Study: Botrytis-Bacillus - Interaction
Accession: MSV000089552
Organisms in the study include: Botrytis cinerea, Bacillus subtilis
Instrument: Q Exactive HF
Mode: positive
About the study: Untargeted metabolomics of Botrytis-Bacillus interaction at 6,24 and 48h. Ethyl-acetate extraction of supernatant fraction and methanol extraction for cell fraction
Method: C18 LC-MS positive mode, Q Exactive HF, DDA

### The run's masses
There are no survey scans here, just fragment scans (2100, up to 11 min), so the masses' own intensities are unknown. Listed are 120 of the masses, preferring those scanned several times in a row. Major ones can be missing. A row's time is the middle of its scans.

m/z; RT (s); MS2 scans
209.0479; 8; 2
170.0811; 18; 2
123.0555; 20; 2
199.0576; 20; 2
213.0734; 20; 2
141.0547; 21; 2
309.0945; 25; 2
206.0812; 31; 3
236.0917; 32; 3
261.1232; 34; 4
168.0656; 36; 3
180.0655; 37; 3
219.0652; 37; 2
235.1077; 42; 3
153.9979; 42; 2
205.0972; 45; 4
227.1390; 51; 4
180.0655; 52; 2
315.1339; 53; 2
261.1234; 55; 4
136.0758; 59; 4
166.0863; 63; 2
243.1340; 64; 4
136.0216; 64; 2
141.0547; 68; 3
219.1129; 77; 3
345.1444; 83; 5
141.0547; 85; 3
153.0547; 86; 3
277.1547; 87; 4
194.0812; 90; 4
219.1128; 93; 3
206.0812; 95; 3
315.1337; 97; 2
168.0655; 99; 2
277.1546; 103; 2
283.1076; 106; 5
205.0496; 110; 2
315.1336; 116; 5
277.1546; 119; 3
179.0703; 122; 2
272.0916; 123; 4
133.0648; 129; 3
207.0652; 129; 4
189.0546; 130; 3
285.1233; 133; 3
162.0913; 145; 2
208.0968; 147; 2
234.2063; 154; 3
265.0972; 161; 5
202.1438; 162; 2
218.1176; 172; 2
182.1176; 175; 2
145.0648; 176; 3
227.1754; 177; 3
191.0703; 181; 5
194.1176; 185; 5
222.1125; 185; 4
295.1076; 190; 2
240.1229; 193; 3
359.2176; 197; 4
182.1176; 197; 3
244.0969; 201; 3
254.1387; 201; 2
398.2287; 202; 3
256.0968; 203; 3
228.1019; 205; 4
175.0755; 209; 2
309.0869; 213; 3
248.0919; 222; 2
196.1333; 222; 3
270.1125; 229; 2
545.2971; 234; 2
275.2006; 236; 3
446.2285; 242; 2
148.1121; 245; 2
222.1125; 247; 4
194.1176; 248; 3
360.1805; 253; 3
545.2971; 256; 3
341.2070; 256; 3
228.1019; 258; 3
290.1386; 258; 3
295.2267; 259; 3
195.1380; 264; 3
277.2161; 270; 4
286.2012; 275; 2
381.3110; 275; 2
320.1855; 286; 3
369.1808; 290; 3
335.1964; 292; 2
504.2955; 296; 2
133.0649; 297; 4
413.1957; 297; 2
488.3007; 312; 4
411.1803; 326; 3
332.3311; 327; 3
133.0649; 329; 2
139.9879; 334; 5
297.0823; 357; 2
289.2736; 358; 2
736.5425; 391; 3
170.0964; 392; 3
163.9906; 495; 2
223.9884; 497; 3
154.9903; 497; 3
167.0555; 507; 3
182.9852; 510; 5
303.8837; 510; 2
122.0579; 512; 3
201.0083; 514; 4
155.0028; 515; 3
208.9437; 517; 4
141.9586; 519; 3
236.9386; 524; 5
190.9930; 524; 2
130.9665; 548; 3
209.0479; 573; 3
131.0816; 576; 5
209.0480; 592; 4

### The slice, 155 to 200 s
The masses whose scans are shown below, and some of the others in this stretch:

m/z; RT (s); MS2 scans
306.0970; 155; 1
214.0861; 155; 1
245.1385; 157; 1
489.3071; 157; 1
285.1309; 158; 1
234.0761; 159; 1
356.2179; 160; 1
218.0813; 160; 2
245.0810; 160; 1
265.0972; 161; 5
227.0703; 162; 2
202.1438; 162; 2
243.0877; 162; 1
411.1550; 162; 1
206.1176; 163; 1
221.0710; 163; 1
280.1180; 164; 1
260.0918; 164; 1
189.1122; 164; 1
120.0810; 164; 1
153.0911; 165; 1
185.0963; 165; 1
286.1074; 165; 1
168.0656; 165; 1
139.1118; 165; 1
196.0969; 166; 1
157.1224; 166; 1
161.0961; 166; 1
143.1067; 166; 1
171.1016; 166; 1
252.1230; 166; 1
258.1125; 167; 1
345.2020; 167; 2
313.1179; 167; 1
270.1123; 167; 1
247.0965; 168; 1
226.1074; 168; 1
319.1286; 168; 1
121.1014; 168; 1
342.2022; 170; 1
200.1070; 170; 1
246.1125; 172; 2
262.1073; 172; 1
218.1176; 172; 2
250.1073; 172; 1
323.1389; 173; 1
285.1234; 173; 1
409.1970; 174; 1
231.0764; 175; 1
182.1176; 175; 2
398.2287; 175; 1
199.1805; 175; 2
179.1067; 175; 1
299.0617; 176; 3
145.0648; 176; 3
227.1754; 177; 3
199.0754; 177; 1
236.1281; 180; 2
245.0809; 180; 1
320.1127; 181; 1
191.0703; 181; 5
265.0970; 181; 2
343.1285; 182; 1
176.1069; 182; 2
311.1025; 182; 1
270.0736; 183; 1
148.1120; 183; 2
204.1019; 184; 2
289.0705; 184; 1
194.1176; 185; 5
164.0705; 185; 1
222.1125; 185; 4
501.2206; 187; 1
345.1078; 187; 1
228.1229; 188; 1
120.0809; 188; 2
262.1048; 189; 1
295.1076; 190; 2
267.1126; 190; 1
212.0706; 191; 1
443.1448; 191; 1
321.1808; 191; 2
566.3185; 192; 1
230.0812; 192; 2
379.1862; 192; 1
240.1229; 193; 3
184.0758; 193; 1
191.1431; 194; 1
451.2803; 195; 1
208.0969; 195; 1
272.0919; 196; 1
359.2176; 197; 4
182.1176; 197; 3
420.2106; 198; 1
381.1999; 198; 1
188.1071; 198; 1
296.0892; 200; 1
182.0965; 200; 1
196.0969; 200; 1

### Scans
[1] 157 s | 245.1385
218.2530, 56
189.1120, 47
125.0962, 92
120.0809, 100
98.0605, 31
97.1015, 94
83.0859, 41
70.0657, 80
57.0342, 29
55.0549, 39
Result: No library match. No confident formula. Neutral losses: C6H10O5 to 83.0859. Small ions: 125.0962 C8H13O+, 120.0809 C8H10N+, 98.0605 C5H8NO+, 97.1015 C7H13+, 83.0859 C6H11+. Often a marker: 120.0809 (phenylalanine immonium); isomers are possible.

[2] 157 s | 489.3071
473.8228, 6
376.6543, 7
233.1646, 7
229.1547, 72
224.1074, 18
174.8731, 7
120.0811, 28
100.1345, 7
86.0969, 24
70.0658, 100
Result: Ion C26H41N4O5+, likely [M+H]+ of C26H40N4O5; structure open. Likely class: Polypeptides.
Annotated peaks:
  70.0658: C4H8N+
  86.0969: C5H12N+
  120.0811: C8H10N+
  224.1074: C15H14NO+
  229.1547: C11H21N2O3+
  233.1646: C14H21N2O+

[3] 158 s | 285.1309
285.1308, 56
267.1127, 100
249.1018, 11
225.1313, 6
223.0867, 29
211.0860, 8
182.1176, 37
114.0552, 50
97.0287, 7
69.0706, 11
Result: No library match. No confident formula. Small ions: 114.0552 C5H8NO2+.

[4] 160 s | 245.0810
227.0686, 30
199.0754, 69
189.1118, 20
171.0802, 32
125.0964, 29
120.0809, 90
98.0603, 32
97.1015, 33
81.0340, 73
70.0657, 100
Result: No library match. No confident formula. Neutral losses: CH2O2 to 199.0754, C2H2O3 to 171.0802. Small ions: 98.0603 C5H8NO+, 81.0340 C5H5O+, 70.0657 C4H8N+. Often a marker: 70.0657 (proline immonium); isomers are possible.

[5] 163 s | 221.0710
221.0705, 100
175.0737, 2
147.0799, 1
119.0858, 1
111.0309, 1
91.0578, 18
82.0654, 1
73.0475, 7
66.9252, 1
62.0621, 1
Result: Ion formula probably C14H9N2O+.

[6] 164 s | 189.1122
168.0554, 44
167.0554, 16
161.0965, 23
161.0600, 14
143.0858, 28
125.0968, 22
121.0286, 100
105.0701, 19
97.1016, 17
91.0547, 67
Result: Ion C9H17O4+, likely [M+H]+ of C9H16O4; structure open. Some main peaks are unassigned, so the spectrum may be mixed.

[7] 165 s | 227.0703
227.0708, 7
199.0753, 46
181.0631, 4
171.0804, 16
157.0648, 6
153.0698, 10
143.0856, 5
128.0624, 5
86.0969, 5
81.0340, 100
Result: Composition C14H11O3+; not identified further.
Annotated peaks:
  81.0340: C5H5O+
  143.0856: C11H11+ (loss of C3O3)
  153.0698: C12H9+ (loss of C2H2O3)
  157.0648: C11H9O+ (loss of C3H2O2)
  171.0804: C12H11O+ (loss of C2O2)
  199.0753: C13H11O2+ (loss of CO)
  227.0708: C14H11O3+ precursor

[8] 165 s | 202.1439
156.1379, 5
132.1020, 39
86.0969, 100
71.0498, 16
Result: Ion C10H20NO3+, likely [M+H]+ of C10H19NO3; structure open. Likely class: Carboxylic acids and derivatives.
Annotated peaks:
  71.0498: C4H7O+
  86.0969: C5H12N+
  132.1020: C6H14NO2+ (loss of C4H6O)
  156.1379: C9H18NO+ (loss of CH2O2)

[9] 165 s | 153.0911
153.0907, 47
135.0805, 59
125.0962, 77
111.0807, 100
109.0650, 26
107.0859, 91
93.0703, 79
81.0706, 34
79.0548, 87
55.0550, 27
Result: Composition C9H13O2+; not identified further.
Annotated peaks:
  55.0550: C4H7+ (loss of C5H6O2)
  79.0548: C6H7+ (loss of C3H6O2)
  81.0706: C6H9+ (loss of C3H4O2)
  93.0703: C7H9+ (loss of C2H4O2)
  107.0859: C8H11+ (loss of CH2O2)
  109.0650: C7H9O+ (loss of C2H4O)
  111.0807: C7H11O+ (loss of C2H2O)
  125.0962: C8H13O+ (loss of CO)
  135.0805: C9H11O+ (loss of H2O)
  153.0907: C9H13O2+ precursor

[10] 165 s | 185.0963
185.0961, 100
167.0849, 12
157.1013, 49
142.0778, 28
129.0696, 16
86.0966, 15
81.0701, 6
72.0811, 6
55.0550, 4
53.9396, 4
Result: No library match. No confident formula. Neutral losses: H2O to 167.0849, CO to 157.1013. Small ions: 157.1013 C12H13+.

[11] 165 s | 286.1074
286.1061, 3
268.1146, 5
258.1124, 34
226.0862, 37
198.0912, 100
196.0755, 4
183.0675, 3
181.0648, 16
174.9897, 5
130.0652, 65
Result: Composition C16H16NO4+; not identified further.
Annotated peaks:
  130.0652: C9H8N+
  181.0648: C13H9O+
  196.0755: C13H10NO+ (loss of C3H6O3)
  198.0912: C13H12NO+ (loss of C3H4O3)
  226.0862: C14H12NO2+ (loss of C2H4O2)
  258.1124: C15H16NO3+ (loss of CO)
  286.1061: C16H16NO4+ precursor

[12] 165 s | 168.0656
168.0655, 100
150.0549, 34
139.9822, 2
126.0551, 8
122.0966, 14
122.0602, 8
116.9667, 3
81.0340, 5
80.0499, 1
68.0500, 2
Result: Ion C8H10NO3+, likely [M+H]+ of C8H9NO3; structure open.
Annotated peaks:
  68.0500: C4H6N+
  80.0499: C5H6N+ (loss of C3H4O3)
  81.0340: C5H5O+ (loss of C3H5NO2)
  122.0602: C7H8NO+ (loss of CH2O2)
  126.0551: C6H8NO2+ (loss of C2H2O)
  150.0549: C8H8NO2+ (loss of H2O)
  168.0655: C8H10NO3+ precursor

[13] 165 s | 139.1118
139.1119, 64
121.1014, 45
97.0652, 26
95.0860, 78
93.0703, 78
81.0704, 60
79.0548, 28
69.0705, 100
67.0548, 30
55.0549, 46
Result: Composition C9H15O+; not identified further.
Annotated peaks:
  55.0549: C4H7+ (loss of C5H8O)
  67.0548: C5H7+ (loss of C4H8O)
  69.0705: C5H9+ (loss of C4H6O)
  79.0548: C6H7+ (loss of C3H8O)
  81.0704: C6H9+ (loss of C3H6O)
  93.0703: C7H9+ (loss of C2H6O)
  95.0860: C7H11+ (loss of C2H4O)
  97.0652: C6H9O+ (loss of C3H6)
  121.1014: C9H13+ (loss of H2O)
  139.1119: C9H15O+ precursor

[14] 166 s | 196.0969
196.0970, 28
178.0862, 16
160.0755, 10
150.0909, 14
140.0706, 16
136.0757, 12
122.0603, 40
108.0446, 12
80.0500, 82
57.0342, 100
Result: Ion C10H14NO3+, likely [M+H]+ of C10H13NO3; structure open.
Annotated peaks:
  57.0342: C3H5O+
  80.0500: C5H6N+
  108.0446: C6H6NO+ (loss of C4H8O2)
  122.0603: C7H8NO+ (loss of C3H6O2)
  136.0757: C8H10NO+ (loss of C2H4O2)
  140.0706: C7H10NO2+ (loss of C3H4O)
  150.0909: C9H12NO+ (loss of CH2O2)
  160.0755: C10H10NO+ (loss of 2 H2O)
  178.0862: C10H12NO2+ (loss of H2O)
  196.0970: C10H14NO3+ precursor
Ranked candidates for C10H13NO3 [M+H]+:
  0.19 3-(3-propanoylpyrrol-1-yl)propanoic acid, CCC(=O)c1ccn(CCC(=O)O)c1
  0.04 3-(4-ethyl-5-formyl-1H-pyrrol-3-yl)propanoic acid, CCc1c(CCC(=O)O)c[nH]c1C=O
  0.77 none of these

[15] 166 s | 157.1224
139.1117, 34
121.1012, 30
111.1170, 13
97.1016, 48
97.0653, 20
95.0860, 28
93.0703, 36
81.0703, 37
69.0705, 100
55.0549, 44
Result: Tentatively Delta-nonalactone, CCCCC1CCCC(=O)O1 or a related isomer (C9H16O2, [M+H]+). Likely class: Lactones.
Annotated peaks:
  55.0549: C4H7+
  69.0705: C5H9+ (loss of C4H8O2)
  81.0703: C6H9+ (loss of C3H8O2)
  93.0703: C7H9+
  95.0860: C7H11+ (loss of C2H6O2)
  97.0653: C6H9O+ (loss of C3H8O)
  97.1016: C7H13+ (loss of C2H4O2)
  111.1170: C8H15+ (loss of CH2O2)
  121.1012: C9H13+ (loss of 2 H2O)
  139.1117: C9H15O+ (loss of H2O)
Ranked candidates for C9H16O2 [M+H]+:
  0.28 Delta-nonalactone, CCCCC1CCCC(=O)O1
  0.14 -Nonanolactone, CCCCCC1CCC(=O)O1
  0.05 3-Methyl-4-octanolide, CCCCC1OC(=O)CC1C
  0.03 4-Hydroxynonenal, CCCCCC(O)C=CC=O
  0.50 none of these

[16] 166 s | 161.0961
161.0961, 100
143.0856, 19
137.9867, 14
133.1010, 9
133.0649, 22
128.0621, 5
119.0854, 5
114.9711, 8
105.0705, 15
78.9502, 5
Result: Composition C11H13O+; not identified further.
Annotated peaks:
  105.0705: C8H9+ (loss of C3H4O)
  119.0854: C9H11+ (loss of C2H2O)
  128.0621: C10H8+•
  133.0649: C9H9O+ (loss of C2H4)
  133.1010: C10H13+ (loss of CO)
  143.0856: C11H11+ (loss of H2O)
  161.0961: C11H13O+ precursor

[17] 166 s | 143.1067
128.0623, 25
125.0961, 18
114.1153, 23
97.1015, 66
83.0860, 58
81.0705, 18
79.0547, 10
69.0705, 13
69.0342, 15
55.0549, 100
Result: Ion C8H15O2+, likely [M+H]+ of C8H14O2; structure open.
Annotated peaks:
  55.0549: C4H7+ (loss of C4H8O2)
  69.0342: C4H5O+ (loss of C4H10O)
  69.0705: C5H9+ (loss of C3H6O2)
  79.0547: C6H7+
  81.0705: C6H9+ (loss of C2H6O2)
  83.0860: C6H11+ (loss of C2H4O2)
  97.1015: C7H13+ (loss of CH2O2)
  125.0961: C8H13O+ (loss of H2O)
Ranked candidates for C8H14O2 [M+H]+:
  0.26 CCCC1CCCC(=O)O1
  0.13 gamma-Octanolactone, CCCCC1CCC(=O)O1
  0.03 6,6-dimethyloxepan-2-one, CC1(C)CCCC(=O)OC1
  0.58 none of these

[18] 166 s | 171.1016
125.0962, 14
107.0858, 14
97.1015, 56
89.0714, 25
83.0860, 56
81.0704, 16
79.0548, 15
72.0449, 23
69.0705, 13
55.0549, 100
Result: Composition C9H15O3+; not identified further. Likely class: Lactones.
Annotated peaks:
  55.0549: C4H7+
  69.0705: C5H9+
  79.0548: C6H7+ (loss of C3H8O3)
  81.0704: C6H9+ (loss of C3H6O3)
  83.0860: C6H11+ (loss of C3H4O3)
  97.1015: C7H13+ (loss of C2H2O3)
  107.0858: C8H11+ (loss of CH2O2 + H2O)
  125.0962: C8H13O+ (loss of CH2O2)

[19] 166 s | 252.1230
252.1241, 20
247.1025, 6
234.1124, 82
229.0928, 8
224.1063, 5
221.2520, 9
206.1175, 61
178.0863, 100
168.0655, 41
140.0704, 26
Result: Composition C13H18NO4+; not identified further.
Annotated peaks:
  140.0704: C7H10NO2+
  168.0655: C8H10NO3+ (loss of C5H8O)
  178.0863: C10H12NO2+ (loss of C3H6O2)
  206.1175: C12H16NO2+ (loss of CH2O2)
  234.1124: C13H16NO3+ (loss of H2O)
  252.1241: C13H18NO4+ precursor

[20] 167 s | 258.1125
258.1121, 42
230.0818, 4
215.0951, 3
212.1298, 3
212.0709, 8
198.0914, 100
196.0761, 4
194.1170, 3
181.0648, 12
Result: Composition C15H16NO3+; not identified further.
Annotated peaks:
  181.0648: C13H9O+ (loss of C2H7NO2)
  196.0761: C13H10NO+ (loss of C2H6O2)
  198.0914: C13H12NO+ (loss of C2H4O2)
  212.0709: C13H10NO2+ (loss of C2H6O)
  258.1121: C15H16NO3+ precursor

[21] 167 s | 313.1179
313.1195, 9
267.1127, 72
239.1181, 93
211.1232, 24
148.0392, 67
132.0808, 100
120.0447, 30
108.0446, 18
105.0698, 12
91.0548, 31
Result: Ion C17H17N2O4+, likely [M+H]+ of C17H16N2O4; structure open.
Annotated peaks:
  91.0548: C7H7+
  105.0698: C8H9+
  108.0446: C6H6NO+
  120.0447: C7H6NO+
  132.0808: C9H10N+
  148.0392: C8H6NO2+
  211.1232: C14H15N2+
  239.1181: C15H15N2O+ (loss of C2H2O3)
  267.1127: C16H15N2O2+ (loss of CH2O2)
  313.1195: C17H17N2O4+ precursor

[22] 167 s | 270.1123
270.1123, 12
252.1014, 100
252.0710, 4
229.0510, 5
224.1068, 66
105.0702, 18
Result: Ion C16H16NO3+, likely [M+H]+ of C16H15NO3; structure open.
Annotated peaks:
  105.0702: C8H9+
  224.1068: C15H14NO+ (loss of CH2O2)
  252.1014: C16H14NO2+ (loss of H2O)
  270.1123: C16H16NO3+ precursor

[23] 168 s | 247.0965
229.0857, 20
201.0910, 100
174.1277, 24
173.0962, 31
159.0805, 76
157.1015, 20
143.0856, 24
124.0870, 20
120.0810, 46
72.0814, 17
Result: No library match. No confident formula. Neutral losses: H2O to 229.0857, CH2O2 to 201.0910, C2H2O3 to 173.0962. Small ions: 157.1015 C12H13+, 143.0856 C11H11+, 124.0870 C6H10N3+.

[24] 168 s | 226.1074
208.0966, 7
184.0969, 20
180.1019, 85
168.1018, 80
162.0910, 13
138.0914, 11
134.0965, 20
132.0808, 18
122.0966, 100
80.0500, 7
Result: Ion C11H16NO4+, likely [M+H]+ of C11H15NO4; structure open. Likely class: Carboxylic acids and derivatives.
Annotated peaks:
  80.0500: C5H6N+
  122.0966: C8H12N+
  132.0808: C9H10N+ (loss of C2H6O4)
  134.0965: C9H12N+ (loss of C2H4O4)
  138.0914: C8H12NO+ (loss of C3H4O3)
  162.0910: C10H12NO+ (loss of CH2O2 + H2O)
  168.1018: C9H14NO2+ (loss of C2H2O2)
  180.1019: C10H14NO2+ (loss of CH2O2)
  184.0969: C9H14NO3+ (loss of C2H2O)
  208.0966: C11H14NO3+ (loss of H2O)

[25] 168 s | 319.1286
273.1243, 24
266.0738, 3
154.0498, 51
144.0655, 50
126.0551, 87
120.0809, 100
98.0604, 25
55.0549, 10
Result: Ion C16H19N2O5+, likely [M+H]+ of C16H18N2O5; structure open. Likely class: Carboxylic acids and derivatives.
Annotated peaks:
  55.0549: C4H7+
  98.0604: C5H8NO+
  120.0809: C8H10N+
  126.0551: C6H8NO2+
  144.0655: C6H10NO3+
  154.0498: C7H8NO3+
  273.1243: C15H17N2O3+ (loss of CH2O2)

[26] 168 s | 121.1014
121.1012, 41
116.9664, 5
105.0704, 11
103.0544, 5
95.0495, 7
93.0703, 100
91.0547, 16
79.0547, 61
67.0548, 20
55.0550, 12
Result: Elutes with scan 15, and the two masses fit one molecule, C9H16O2, as [M+H]+ there and [M+H-2H2O]+ here. The ion is then C9H13+.
Annotated peaks:
  55.0550: C4H7+ (loss of C5H6)
  67.0548: C5H7+ (loss of C4H6)
  79.0547: C6H7+ (loss of C3H6)
  91.0547: C7H7+ (loss of C2H6)
  93.0703: C7H9+ (loss of C2H4)
  105.0704: C8H9+ (loss of CH4)
  121.1012: C9H13+ precursor

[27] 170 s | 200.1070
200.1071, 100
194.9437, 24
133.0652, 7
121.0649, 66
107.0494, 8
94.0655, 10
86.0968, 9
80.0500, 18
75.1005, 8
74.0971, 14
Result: Composition C13H14NO+; not identified further.
Annotated peaks:
  80.0500: C5H6N+
  94.0655: C6H8N+
  107.0494: C7H7O+ (loss of C6H7N)
  121.0649: C8H9O+ (loss of C5H5N)
  133.0652: C9H9O+ (loss of C4H5N)
  200.1071: C13H14NO+ precursor
Ranked candidates for C13H13NO [M]+:
  0.24 4-(2-pyridin-1-ium-1-ylethyl)phenolate, [O-]c1ccc(CC[n+]2ccccc2)cc1
  0.76 none of these

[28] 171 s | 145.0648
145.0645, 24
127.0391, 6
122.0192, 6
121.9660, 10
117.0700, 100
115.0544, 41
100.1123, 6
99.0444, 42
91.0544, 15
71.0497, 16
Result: Composition C10H9O+; not identified further.
Annotated peaks:
  91.0544: C7H7+ (loss of C3H2O)
  115.0544: C9H7+ (loss of CH2O)
  117.0700: C9H9+ (loss of CO)
  145.0645: C10H9O+ precursor

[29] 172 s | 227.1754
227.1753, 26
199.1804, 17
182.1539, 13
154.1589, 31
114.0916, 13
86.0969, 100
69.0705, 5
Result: Composition C12H23N2O2+; not identified further. Likely class: Carboxylic acids and derivatives.
Annotated peaks:
  69.0705: C5H9+
  86.0969: C5H12N+
  114.0916: C6H12NO+
  154.1589: C10H20N+ (loss of C2H3NO2)
  182.1539: C11H20NO+ (loss of CH3NO)
  199.1804: C11H23N2O+ (loss of CO)
  227.1753: C12H23N2O2+ precursor

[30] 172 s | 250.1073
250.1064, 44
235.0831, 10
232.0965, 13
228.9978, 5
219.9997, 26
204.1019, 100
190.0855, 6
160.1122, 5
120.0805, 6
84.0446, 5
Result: Ion C13H16NO4+, likely [M+H]+ of C13H15NO4; structure open. Likely class: Carboxylic acids and derivatives.
Annotated peaks:
  84.0446: C4H6NO+
  120.0805: C8H10N+
  160.1122: C11H14N+ (loss of C2H2O4)
  204.1019: C12H14NO2+ (loss of CH2O2)
  232.0965: C13H14NO3+ (loss of H2O)
  250.1064: C13H16NO4+ precursor

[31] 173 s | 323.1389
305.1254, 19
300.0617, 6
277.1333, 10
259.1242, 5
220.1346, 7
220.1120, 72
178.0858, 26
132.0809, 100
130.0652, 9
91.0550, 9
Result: Ion C19H19N2O3+, likely [M+H]+ of C19H18N2O3; structure open.
Annotated peaks:
  91.0550: C7H7+
  130.0652: C9H8N+
  132.0809: C9H10N+
  178.0858: C10H12NO2+
  220.1120: C16H14N+
  259.1242: C18H15N2+ (loss of CH2O2 + H2O)
  277.1333: C18H17N2O+ (loss of CH2O2)
Ranked candidates for C19H18N2O3 [M+H]+:
  0.19 O=C(CNC(Cc1ccccc1)C(=O)O)c1c[nH]c2ccccc12 (in silico)
  0.81 none of these

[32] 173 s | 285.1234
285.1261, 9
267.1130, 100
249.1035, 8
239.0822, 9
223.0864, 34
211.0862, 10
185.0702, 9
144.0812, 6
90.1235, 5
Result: Ion C16H17N2O3+, likely [M+H]+ of C16H16N2O3; structure open.
Annotated peaks:
  144.0812: C10H10N+
  211.0862: C13H11N2O+ (loss of C3H6O2)
  223.0864: C14H11N2O+ (loss of C2H6O2)
  239.0822: C14H11N2O2+ (loss of C2H6O)
  249.1035: C16H13N2O+ (loss of 2 H2O)
  267.1130: C16H15N2O2+ (loss of H2O)
  285.1261: C16H17N2O3+ precursor

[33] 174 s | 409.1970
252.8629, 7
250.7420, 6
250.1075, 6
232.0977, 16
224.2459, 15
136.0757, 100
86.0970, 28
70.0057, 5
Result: Ion C20H29N2O7+, likely [M+H]+ of C20H28N2O7; structure open.
Annotated peaks:
  86.0970: C5H12N+
  136.0757: C8H10NO+
  232.0977: C13H14NO3+
  250.1075: C13H16NO4+

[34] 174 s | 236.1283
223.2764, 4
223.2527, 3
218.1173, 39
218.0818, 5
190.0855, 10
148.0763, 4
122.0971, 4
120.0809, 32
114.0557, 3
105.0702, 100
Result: Ion C13H18NO3+, likely [M+H]+ of C13H17NO3; structure open.
Annotated peaks:
  105.0702: C8H9+
  120.0809: C8H10N+
  122.0971: C8H12N+
  218.1173: C13H16NO2+ (loss of H2O)

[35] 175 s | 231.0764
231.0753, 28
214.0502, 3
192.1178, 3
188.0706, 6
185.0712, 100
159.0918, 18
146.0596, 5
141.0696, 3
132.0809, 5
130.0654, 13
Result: Composition C12H11N2O3+; not identified further.
Annotated peaks:
  130.0654: C9H8N+
  132.0809: C9H10N+ (loss of C3HNO3)
  146.0596: C9H8NO+ (loss of C3H3NO2)
  159.0918: C10H11N2+ (loss of C2O3)
  185.0712: C11H9N2O+ (loss of CH2O2)
  188.0706: C11H10NO2+ (loss of HNCO)
  231.0753: C12H11N2O3+ precursor

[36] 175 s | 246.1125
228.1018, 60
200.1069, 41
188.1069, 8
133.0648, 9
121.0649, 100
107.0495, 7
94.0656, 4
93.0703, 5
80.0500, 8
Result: Composition C14H16NO3+; not identified further.
Annotated peaks:
  80.0500: C5H6N+
  93.0703: C7H9+
  94.0656: C6H8N+
  107.0495: C7H7O+
  121.0649: C8H9O+
  133.0648: C9H9O+
  188.1069: C12H14NO+ (loss of C2H2O2)
  200.1069: C13H14NO+ (loss of CH2O2)
  228.1018: C14H14NO2+ (loss of H2O)

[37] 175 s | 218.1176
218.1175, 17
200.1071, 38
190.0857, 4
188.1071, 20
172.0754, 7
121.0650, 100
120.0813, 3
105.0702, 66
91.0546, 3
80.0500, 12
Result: Composition C13H16NO2+; not identified further.
Annotated peaks:
  80.0500: C5H6N+
  105.0702: C8H9+
  121.0650: C8H9O+ (loss of C5H7NO)
  172.0754: C11H10NO+ (loss of C2H6O)
  188.1071: C12H14NO+ (loss of CH2O)
  200.1071: C13H14NO+ (loss of H2O)
  218.1175: C13H16NO2+ precursor

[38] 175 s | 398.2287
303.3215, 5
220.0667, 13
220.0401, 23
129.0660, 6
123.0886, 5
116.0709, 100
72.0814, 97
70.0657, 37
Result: Ion C19H32N3O6+, likely [M+H]+ of C19H31N3O6; structure open. Likely class: Carboxylic acids and derivatives.
Annotated peaks:
  70.0657: C4H8N+
  72.0814: C4H10N+
  116.0709: C5H10NO2+
  129.0660: C5H9N2O2+

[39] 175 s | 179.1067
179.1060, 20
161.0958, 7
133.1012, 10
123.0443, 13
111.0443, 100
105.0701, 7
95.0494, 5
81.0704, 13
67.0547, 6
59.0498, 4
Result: Composition C11H15O2+; not identified further.
Annotated peaks:
  59.0498: C3H7O+
  67.0547: C5H7+
  81.0704: C6H9+ (loss of C5H6O2)
  95.0494: C6H7O+ (loss of C5H8O)
  105.0701: C8H9+ (loss of C3H6O2)
  111.0443: C6H7O2+ (loss of C5H8)
  123.0443: C7H7O2+ (loss of C4H8)
  133.1012: C10H13+ (loss of CH2O2)
  161.0958: C11H13O+ (loss of H2O)
  179.1060: C11H15O2+ precursor

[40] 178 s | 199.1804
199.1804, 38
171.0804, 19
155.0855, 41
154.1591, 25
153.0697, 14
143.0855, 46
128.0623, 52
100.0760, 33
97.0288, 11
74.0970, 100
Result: Composition C11H23N2O+; not identified further. Possibly formed in the source.

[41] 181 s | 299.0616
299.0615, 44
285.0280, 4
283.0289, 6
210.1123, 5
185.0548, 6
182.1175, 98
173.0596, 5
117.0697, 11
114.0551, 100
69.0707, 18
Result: Ion formula probably C12H16N2O3PS+. A better scan would help confirm this.

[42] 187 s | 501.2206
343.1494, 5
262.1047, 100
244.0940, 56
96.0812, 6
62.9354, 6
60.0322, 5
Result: Composition C24H34N2NaO8+; not identified further. A better scan would help confirm this.
Annotated peaks:
  96.0812: C6H10N+
  244.0940: C12H15NNaO3+
  262.1047: C12H17NNaO4+

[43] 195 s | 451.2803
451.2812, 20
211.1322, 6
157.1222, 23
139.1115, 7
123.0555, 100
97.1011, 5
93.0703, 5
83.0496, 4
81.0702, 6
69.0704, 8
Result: Ion C24H39N2O6+, likely [M]+ of C24H39N2O6; structure open.
Annotated peaks:
  69.0704: C5H9+
  81.0702: C6H9+
  93.0703: C7H9+
  97.1011: C7H13+
  123.0555: C6H7N2O+
  139.1115: C9H15O+
  157.1222: C9H17O2+
  451.2812: C24H39N2O6+ precursor

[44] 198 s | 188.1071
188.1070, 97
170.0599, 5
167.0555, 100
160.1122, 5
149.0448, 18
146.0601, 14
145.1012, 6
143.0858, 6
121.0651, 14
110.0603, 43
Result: Composition C12H14NO+; not identified further. A better scan would help confirm this.

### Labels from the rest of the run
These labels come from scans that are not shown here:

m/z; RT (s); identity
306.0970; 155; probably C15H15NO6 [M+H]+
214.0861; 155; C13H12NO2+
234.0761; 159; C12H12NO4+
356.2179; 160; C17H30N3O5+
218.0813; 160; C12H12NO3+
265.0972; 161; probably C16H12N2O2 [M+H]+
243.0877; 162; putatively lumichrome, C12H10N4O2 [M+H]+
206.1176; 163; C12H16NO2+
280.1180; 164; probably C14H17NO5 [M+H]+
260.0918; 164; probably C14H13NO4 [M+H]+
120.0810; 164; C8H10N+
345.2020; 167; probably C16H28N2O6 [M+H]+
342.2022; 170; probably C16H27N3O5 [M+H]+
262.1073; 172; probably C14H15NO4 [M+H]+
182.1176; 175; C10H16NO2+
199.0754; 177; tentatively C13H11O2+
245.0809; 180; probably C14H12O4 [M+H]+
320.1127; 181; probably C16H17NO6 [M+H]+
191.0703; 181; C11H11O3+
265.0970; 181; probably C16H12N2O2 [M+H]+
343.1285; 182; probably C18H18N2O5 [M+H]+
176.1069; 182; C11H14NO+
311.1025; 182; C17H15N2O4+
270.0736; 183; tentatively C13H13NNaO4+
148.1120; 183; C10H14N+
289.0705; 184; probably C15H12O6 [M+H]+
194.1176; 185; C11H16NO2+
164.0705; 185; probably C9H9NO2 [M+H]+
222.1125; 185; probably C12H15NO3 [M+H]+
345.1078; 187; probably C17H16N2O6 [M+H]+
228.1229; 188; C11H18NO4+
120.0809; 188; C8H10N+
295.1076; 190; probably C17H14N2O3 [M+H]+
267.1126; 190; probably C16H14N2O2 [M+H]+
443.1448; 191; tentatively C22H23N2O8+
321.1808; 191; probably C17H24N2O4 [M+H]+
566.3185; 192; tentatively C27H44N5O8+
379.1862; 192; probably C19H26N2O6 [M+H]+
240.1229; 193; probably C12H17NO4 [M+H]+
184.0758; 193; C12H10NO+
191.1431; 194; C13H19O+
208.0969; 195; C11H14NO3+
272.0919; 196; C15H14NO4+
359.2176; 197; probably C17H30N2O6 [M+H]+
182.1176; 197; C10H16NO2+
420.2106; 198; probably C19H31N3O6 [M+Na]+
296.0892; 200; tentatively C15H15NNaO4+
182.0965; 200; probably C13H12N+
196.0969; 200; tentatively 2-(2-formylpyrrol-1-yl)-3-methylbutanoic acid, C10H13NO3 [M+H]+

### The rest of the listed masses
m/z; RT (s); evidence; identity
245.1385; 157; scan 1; unlabelled
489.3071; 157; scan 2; probably C26H40N4O5 [M+H]+
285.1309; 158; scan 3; unlabelled
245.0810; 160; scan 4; unlabelled
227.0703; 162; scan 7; C14H11O3+
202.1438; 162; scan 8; probably C10H19NO3 [M+H]+
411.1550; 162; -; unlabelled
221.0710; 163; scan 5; tentatively C14H9N2O+
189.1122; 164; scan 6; probably C9H16O4 [M+H]+ (the spectrum may be mixed)
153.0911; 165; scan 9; C9H13O2+
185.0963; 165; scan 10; unlabelled
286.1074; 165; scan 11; C16H16NO4+
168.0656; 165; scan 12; probably C8H9NO3 [M+H]+
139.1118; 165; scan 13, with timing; probably [M+H-H2O]+ of the molecule that gives 157.1224 (tentatively Delta-nonalactone or an isomer)
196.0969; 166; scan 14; probably C10H13NO3 [M+H]+
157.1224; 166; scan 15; tentatively Delta-nonalactone or an isomer, C9H16O2 [M+H]+
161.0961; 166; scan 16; C11H13O+
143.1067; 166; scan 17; probably C8H14O2 [M+H]+
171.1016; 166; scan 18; C9H15O3+
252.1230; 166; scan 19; C13H18NO4+
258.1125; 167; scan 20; C15H16NO3+
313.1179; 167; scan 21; probably C17H16N2O4 [M+H]+
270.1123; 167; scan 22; probably C16H15NO3 [M+H]+
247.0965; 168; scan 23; unlabelled
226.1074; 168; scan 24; probably C11H15NO4 [M+H]+
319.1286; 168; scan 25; probably C16H18N2O5 [M+H]+
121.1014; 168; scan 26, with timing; probably [M+H-2H2O]+ of the molecule that gives 157.1224 (tentatively Delta-nonalactone or an isomer)
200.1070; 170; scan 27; C13H14NO+
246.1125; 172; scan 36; C14H16NO3+
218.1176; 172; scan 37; C13H16NO2+
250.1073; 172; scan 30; probably C13H15NO4 [M+H]+
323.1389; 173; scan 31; probably C19H18N2O3 [M+H]+
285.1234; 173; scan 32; probably C16H16N2O3 [M+H]+
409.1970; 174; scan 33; probably C20H28N2O7 [M+H]+
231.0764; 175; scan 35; C12H11N2O3+
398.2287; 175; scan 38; probably C19H31N3O6 [M+H]+
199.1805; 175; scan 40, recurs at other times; probably C11H23N2O+ (perhaps background, or a peak's tail)
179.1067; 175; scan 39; C11H15O2+
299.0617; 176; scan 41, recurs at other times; tentatively C12H16N2O3PS+ (perhaps background, or a peak's tail)
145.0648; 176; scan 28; C10H9O+
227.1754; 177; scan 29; C12H23N2O2+
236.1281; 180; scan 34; probably C13H17NO3 [M+H]+
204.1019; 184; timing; probably [M+H-H2O]+ of the molecule that gives 222.1125 (C12H15NO3)
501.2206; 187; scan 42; probably C24H34N2NaO8+
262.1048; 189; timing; probably [M+Na]+ of the molecule that gives 240.1229 (C12H17NO4)
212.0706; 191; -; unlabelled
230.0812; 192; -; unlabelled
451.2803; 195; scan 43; probably C24H39N2O6 [M]+
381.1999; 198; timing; probably [M+Na]+ of the molecule that gives 359.2176 (C17H30N2O6)
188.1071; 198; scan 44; probably C12H14NO+

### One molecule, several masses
- At 166 s, 3 masses probably come from one molecule, tentatively Delta-nonalactone or an isomer (C9H16O2): 157.1224 [M+H]+, 139.1118 [M+H-H2O]+ and 121.1014 [M+H-2H2O]+.
- At 185 s, 2 masses probably come from one molecule, C12H15NO3: 222.1125 [M+H]+ and 204.1019 [M+H-H2O]+.
- At 193 s, 2 masses probably come from one molecule, C12H17NO4: 240.1229 [M+H]+ and 262.1048 [M+Na]+.
- At 197 s, 2 masses probably come from one molecule, C17H30N2O6: 359.2176 [M+H]+ and 381.1999 [M+Na]+.